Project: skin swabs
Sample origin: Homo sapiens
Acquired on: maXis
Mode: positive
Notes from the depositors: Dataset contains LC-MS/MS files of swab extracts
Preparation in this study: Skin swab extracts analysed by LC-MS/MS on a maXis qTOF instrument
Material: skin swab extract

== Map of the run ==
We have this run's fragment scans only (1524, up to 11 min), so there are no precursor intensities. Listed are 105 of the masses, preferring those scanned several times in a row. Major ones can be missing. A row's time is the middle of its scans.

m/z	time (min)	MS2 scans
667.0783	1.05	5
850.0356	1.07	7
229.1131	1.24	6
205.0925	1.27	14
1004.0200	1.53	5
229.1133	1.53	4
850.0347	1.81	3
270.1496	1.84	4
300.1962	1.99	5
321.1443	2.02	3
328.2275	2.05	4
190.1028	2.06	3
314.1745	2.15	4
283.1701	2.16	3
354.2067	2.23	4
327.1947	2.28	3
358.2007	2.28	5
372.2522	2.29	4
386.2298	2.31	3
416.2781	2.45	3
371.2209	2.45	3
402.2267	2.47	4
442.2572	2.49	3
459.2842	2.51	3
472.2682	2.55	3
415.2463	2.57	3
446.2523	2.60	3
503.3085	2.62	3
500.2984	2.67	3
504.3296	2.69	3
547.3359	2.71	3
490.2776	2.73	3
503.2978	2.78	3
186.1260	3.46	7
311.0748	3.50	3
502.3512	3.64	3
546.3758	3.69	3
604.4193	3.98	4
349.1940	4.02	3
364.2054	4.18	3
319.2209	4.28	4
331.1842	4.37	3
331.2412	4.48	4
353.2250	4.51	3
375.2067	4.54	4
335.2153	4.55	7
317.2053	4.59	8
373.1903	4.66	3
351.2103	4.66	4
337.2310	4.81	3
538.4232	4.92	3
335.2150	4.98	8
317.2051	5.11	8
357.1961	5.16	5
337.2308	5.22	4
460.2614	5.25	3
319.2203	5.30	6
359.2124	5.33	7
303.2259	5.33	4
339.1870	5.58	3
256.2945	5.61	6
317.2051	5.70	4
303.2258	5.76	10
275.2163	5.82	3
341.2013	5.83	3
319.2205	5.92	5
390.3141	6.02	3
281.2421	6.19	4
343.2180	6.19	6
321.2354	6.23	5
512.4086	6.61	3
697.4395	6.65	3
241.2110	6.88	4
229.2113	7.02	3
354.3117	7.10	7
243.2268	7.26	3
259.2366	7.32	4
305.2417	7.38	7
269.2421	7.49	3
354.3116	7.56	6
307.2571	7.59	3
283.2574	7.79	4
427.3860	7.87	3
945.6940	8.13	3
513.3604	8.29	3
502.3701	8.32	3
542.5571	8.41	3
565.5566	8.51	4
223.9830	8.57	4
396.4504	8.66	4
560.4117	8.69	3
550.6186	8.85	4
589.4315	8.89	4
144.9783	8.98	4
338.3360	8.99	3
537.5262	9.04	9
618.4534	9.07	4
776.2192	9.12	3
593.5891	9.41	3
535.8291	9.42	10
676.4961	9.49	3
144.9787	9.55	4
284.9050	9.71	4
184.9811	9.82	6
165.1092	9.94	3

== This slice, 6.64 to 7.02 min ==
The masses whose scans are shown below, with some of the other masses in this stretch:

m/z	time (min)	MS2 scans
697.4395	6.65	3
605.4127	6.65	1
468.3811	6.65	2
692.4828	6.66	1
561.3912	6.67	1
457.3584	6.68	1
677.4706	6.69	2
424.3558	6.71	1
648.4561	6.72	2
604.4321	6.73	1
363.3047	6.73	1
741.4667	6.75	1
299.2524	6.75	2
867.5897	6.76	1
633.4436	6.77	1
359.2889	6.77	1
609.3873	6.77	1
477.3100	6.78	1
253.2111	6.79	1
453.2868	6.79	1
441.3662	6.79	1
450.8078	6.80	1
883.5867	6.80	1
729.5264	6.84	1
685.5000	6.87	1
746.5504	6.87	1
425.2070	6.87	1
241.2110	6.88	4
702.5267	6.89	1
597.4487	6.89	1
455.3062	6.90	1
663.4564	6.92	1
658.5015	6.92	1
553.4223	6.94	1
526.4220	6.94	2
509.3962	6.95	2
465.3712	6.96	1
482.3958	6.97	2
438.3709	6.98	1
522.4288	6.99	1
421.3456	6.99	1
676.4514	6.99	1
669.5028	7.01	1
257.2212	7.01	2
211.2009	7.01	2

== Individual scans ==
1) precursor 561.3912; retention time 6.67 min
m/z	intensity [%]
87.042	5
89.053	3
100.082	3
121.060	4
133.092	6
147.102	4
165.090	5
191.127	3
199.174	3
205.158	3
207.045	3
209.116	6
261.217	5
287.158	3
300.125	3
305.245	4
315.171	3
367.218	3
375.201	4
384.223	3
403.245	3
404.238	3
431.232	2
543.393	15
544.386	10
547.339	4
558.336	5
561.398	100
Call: Tentative composition C28H58NaO9+. Another ion of the same compound would help confirm this.

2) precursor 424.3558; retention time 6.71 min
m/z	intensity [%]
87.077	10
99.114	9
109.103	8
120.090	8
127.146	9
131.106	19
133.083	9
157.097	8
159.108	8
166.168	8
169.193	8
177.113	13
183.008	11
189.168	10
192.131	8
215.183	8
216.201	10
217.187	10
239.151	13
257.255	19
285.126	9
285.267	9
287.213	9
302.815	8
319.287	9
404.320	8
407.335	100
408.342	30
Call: By mass alone: 169.193 C12H25+, 109.103 C8H13+.

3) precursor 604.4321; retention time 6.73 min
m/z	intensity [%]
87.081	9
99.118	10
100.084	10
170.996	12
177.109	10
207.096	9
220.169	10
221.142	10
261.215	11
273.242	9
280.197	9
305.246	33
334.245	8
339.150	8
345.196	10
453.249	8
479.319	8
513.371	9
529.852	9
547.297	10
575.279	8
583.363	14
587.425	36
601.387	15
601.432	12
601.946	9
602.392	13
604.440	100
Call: Mass differences fit C3H9NO2 to 513.371. By mass alone: 99.118 C7H15+.

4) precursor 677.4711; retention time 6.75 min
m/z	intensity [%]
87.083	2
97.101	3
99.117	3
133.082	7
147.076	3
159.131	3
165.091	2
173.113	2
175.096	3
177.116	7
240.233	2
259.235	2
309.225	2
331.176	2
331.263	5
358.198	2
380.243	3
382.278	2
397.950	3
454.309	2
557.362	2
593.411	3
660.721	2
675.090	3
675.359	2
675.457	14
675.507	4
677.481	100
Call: By mass alone: 99.117 C7H15+, 97.101 C7H13+.

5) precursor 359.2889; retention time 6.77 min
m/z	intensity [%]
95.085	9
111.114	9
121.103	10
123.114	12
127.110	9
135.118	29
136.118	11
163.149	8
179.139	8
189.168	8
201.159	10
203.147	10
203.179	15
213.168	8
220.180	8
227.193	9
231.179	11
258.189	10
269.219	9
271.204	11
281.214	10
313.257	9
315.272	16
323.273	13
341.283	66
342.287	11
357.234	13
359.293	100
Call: By mass alone: 163.149 C12H19+, 135.118 C10H15+, 121.103 C9H13+. Ranked ion formulas (unconfirmed): C19H39N2O4+, score 0.16.

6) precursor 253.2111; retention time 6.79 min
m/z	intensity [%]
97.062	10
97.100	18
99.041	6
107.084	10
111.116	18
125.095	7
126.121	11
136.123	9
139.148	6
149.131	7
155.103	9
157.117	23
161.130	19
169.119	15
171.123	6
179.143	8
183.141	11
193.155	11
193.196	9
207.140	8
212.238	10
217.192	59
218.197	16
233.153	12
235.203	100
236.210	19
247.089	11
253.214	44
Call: Unassigned.

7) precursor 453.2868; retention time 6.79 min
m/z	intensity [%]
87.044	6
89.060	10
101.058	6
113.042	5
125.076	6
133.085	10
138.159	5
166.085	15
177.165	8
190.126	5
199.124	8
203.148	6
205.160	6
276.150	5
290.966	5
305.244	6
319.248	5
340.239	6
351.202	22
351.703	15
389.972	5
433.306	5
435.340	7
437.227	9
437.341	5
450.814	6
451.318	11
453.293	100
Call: By mass alone: 89.060 C4H9O2+, 87.044 C4H7O2+.

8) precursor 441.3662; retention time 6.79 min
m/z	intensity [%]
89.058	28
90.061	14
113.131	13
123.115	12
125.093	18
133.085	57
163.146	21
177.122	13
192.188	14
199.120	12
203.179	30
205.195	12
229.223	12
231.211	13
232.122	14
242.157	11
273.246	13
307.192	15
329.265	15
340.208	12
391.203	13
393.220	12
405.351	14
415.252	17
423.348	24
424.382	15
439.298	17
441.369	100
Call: By mass alone: 113.131 C8H17+.

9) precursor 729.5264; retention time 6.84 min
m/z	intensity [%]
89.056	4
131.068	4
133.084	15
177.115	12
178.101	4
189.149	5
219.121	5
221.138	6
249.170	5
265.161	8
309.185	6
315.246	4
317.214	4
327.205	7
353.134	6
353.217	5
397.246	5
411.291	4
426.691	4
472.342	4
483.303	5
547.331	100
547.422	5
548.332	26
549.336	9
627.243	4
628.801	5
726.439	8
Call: Ion C37H77O13+, likely [M+H]+ of C37H76O13; structure open. Likely class: Organooxygen compounds. This scan alone may not settle the call.
Possible structures for C37H76O13 [M+H]+ (probability):
- 9% CCCCCCCCCCCC(C)OCCOCCOCCOCCOCCOCCOCCOCCOCCOCCOCCOCCO (in silico)
- 6% CCCCCCCCCCCCCOCCOCCOCCOCCOCCOCCOCCOCCOCCOCCOCCOCCO
- 3% CCCCCCCC(CCCCC)OCCOCCOCCOCCOCCOCCOCCOCCOCCOCCOCCOCCO
- 82% something else
Assigned peaks:
- 189.149 = C10H21O3+
- 219.121 = C10H19O5+
- 221.138 = C10H21O5+
- 249.170 = C12H25O5+
- 309.185 = C21H25O2+
- 317.214 = C20H29O3+
- 353.217 = C16H33O8+
- 397.246 = C18H37O9+
- 411.291 = C20H43O8+
- 547.331 = C24H51O13+

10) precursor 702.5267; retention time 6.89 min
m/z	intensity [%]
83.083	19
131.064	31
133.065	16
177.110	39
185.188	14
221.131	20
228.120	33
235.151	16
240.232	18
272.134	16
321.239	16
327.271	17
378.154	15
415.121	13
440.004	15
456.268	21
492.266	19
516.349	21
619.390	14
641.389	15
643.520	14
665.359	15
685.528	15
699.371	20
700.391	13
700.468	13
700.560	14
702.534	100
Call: Tentative composition C35H76NO12+. This scan alone may not settle the call.

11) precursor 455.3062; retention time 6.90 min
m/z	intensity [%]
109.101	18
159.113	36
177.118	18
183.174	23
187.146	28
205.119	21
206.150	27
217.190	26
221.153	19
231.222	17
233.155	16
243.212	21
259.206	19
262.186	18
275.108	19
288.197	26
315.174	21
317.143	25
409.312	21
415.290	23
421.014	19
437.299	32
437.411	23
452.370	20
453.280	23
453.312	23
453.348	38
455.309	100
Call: Mass differences fit H2O to 437.299.

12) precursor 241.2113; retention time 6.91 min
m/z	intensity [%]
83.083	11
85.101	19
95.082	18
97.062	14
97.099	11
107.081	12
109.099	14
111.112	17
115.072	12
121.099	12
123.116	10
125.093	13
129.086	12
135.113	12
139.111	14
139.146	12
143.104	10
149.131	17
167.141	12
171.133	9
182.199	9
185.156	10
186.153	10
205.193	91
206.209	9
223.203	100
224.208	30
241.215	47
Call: Unknown.

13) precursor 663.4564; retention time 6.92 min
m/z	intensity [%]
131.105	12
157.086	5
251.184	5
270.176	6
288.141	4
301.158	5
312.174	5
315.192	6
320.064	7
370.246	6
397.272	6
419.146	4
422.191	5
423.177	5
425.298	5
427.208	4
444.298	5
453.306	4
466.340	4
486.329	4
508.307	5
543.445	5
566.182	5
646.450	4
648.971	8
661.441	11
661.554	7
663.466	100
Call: Tentative composition C33H68NaO11+. Another ion of the same compound would help confirm this.

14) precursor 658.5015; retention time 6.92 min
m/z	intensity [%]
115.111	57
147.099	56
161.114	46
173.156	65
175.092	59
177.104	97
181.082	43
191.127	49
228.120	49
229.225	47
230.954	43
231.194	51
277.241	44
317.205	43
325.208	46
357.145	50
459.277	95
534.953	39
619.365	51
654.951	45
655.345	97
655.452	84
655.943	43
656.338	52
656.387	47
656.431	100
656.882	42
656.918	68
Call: Tentative composition C33H72NO11+. This scan alone may not settle the call. Much of the strong signal is not assigned to this ion.

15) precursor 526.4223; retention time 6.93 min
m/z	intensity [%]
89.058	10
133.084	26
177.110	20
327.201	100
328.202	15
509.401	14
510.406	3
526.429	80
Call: Tentative composition C34H56NO3+. Another ion of the same compound would help confirm this.

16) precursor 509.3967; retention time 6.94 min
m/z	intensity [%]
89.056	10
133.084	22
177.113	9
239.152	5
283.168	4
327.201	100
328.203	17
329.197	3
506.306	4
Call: Tentative composition C34H53O3+. This scan alone may not settle the call. Much of the strong signal is not assigned to this ion.

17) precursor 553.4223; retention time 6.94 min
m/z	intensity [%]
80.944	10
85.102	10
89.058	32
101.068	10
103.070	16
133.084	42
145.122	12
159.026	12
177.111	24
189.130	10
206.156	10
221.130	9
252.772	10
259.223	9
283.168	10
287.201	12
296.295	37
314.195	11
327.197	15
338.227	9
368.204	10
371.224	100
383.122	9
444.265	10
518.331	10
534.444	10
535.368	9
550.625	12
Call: Tentative composition C36H57O4+. Another ion of the same compound would help confirm this.
Assigned peaks:
- 85.102 = C6H13+
- 145.122 = C8H17O2+
- 221.130 = C17H17+
- 283.168 = C19H23O2+
- 287.201 = C19H27O2+
- 327.197 = C21H27O3+
- 371.224 = C23H31O4+

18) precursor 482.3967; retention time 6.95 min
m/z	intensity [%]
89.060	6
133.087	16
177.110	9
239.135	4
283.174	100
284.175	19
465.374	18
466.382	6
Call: Tentative composition C32H52NO2+. Another ion of the same compound would help confirm this. Much of the strong signal is not assigned to this ion.

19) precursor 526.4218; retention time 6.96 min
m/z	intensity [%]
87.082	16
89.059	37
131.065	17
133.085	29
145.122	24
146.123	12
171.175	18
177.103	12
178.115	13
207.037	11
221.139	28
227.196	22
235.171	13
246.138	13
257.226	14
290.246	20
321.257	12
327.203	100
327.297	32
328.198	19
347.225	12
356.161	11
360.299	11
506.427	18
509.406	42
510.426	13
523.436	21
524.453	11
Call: By mass alone: 89.059 C4H9O2+, 87.082 C5H11O+.

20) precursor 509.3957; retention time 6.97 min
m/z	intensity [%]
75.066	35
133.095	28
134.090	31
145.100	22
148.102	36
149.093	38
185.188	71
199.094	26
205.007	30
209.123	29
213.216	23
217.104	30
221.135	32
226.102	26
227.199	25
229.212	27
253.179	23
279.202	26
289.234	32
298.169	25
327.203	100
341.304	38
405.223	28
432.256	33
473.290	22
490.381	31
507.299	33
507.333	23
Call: Tentative composition C34H53O3+. This scan alone may not settle the call. Much of the strong signal is not assigned to this ion.

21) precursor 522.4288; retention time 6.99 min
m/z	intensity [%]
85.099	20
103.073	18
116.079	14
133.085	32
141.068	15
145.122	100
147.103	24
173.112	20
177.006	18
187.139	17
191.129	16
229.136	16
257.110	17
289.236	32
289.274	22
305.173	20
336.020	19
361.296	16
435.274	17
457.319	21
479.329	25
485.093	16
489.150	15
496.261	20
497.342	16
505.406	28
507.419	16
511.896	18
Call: Mass differences fit NH3 to 505.406. By mass alone: 85.099 C6H13+. Ranked ion formulas (unconfirmed): C30H56N3O4+, score 0.22.

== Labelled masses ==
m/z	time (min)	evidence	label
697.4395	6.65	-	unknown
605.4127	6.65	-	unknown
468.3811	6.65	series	probably an ethoxylated polymer, in a series 44.026 Da apart in neutral mass
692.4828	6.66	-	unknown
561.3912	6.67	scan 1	tentatively C28H58NaO9+
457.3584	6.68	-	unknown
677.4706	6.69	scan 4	unknown
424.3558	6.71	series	probably an ethoxylated polymer, in a series 44.026 Da apart in neutral mass
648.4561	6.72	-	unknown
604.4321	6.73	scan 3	unknown
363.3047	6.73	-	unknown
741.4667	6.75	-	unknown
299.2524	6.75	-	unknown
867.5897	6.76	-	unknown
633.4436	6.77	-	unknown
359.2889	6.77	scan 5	unknown
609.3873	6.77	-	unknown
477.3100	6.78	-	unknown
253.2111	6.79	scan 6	unknown
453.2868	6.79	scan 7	unknown
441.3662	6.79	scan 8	unknown
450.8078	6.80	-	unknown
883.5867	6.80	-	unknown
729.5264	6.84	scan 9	probably C37H76O13 [M+H]+
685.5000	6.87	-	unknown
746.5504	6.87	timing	probably [M+NH4]+ of the molecule that gives 729.5264 (C37H76O13)
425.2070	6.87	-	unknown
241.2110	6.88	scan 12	unknown
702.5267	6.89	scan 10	tentatively C35H76NO12+
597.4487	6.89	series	probably an ethoxylated polymer, in a series 44.026 Da apart in neutral mass
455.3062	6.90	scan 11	unknown
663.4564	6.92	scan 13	tentatively C33H68NaO11+
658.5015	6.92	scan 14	tentatively C33H72NO11+ (the spectrum may be mixed)
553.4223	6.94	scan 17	tentatively C36H57O4+, in a PEG-type series, so probably a contaminant
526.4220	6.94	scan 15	tentatively C34H56NO3+
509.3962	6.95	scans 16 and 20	tentatively C34H53O3+ (the spectrum may be mixed), in a PEG-type series, so probably a contaminant
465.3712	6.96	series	probably an ethoxylated polymer, in a series 44.026 Da apart in neutral mass
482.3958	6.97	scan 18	tentatively C32H52NO2+ (the spectrum may be mixed)
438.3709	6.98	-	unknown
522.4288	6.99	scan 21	unknown
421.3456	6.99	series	probably an ethoxylated polymer, in a series 44.026 Da apart in neutral mass
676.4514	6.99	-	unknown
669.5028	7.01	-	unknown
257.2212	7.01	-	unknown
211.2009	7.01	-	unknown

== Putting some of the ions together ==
- At 6.84 min, 2 masses probably come from one molecule, C37H76O13: 729.5264 [M+H]+ and 746.5504 [M+NH4]+.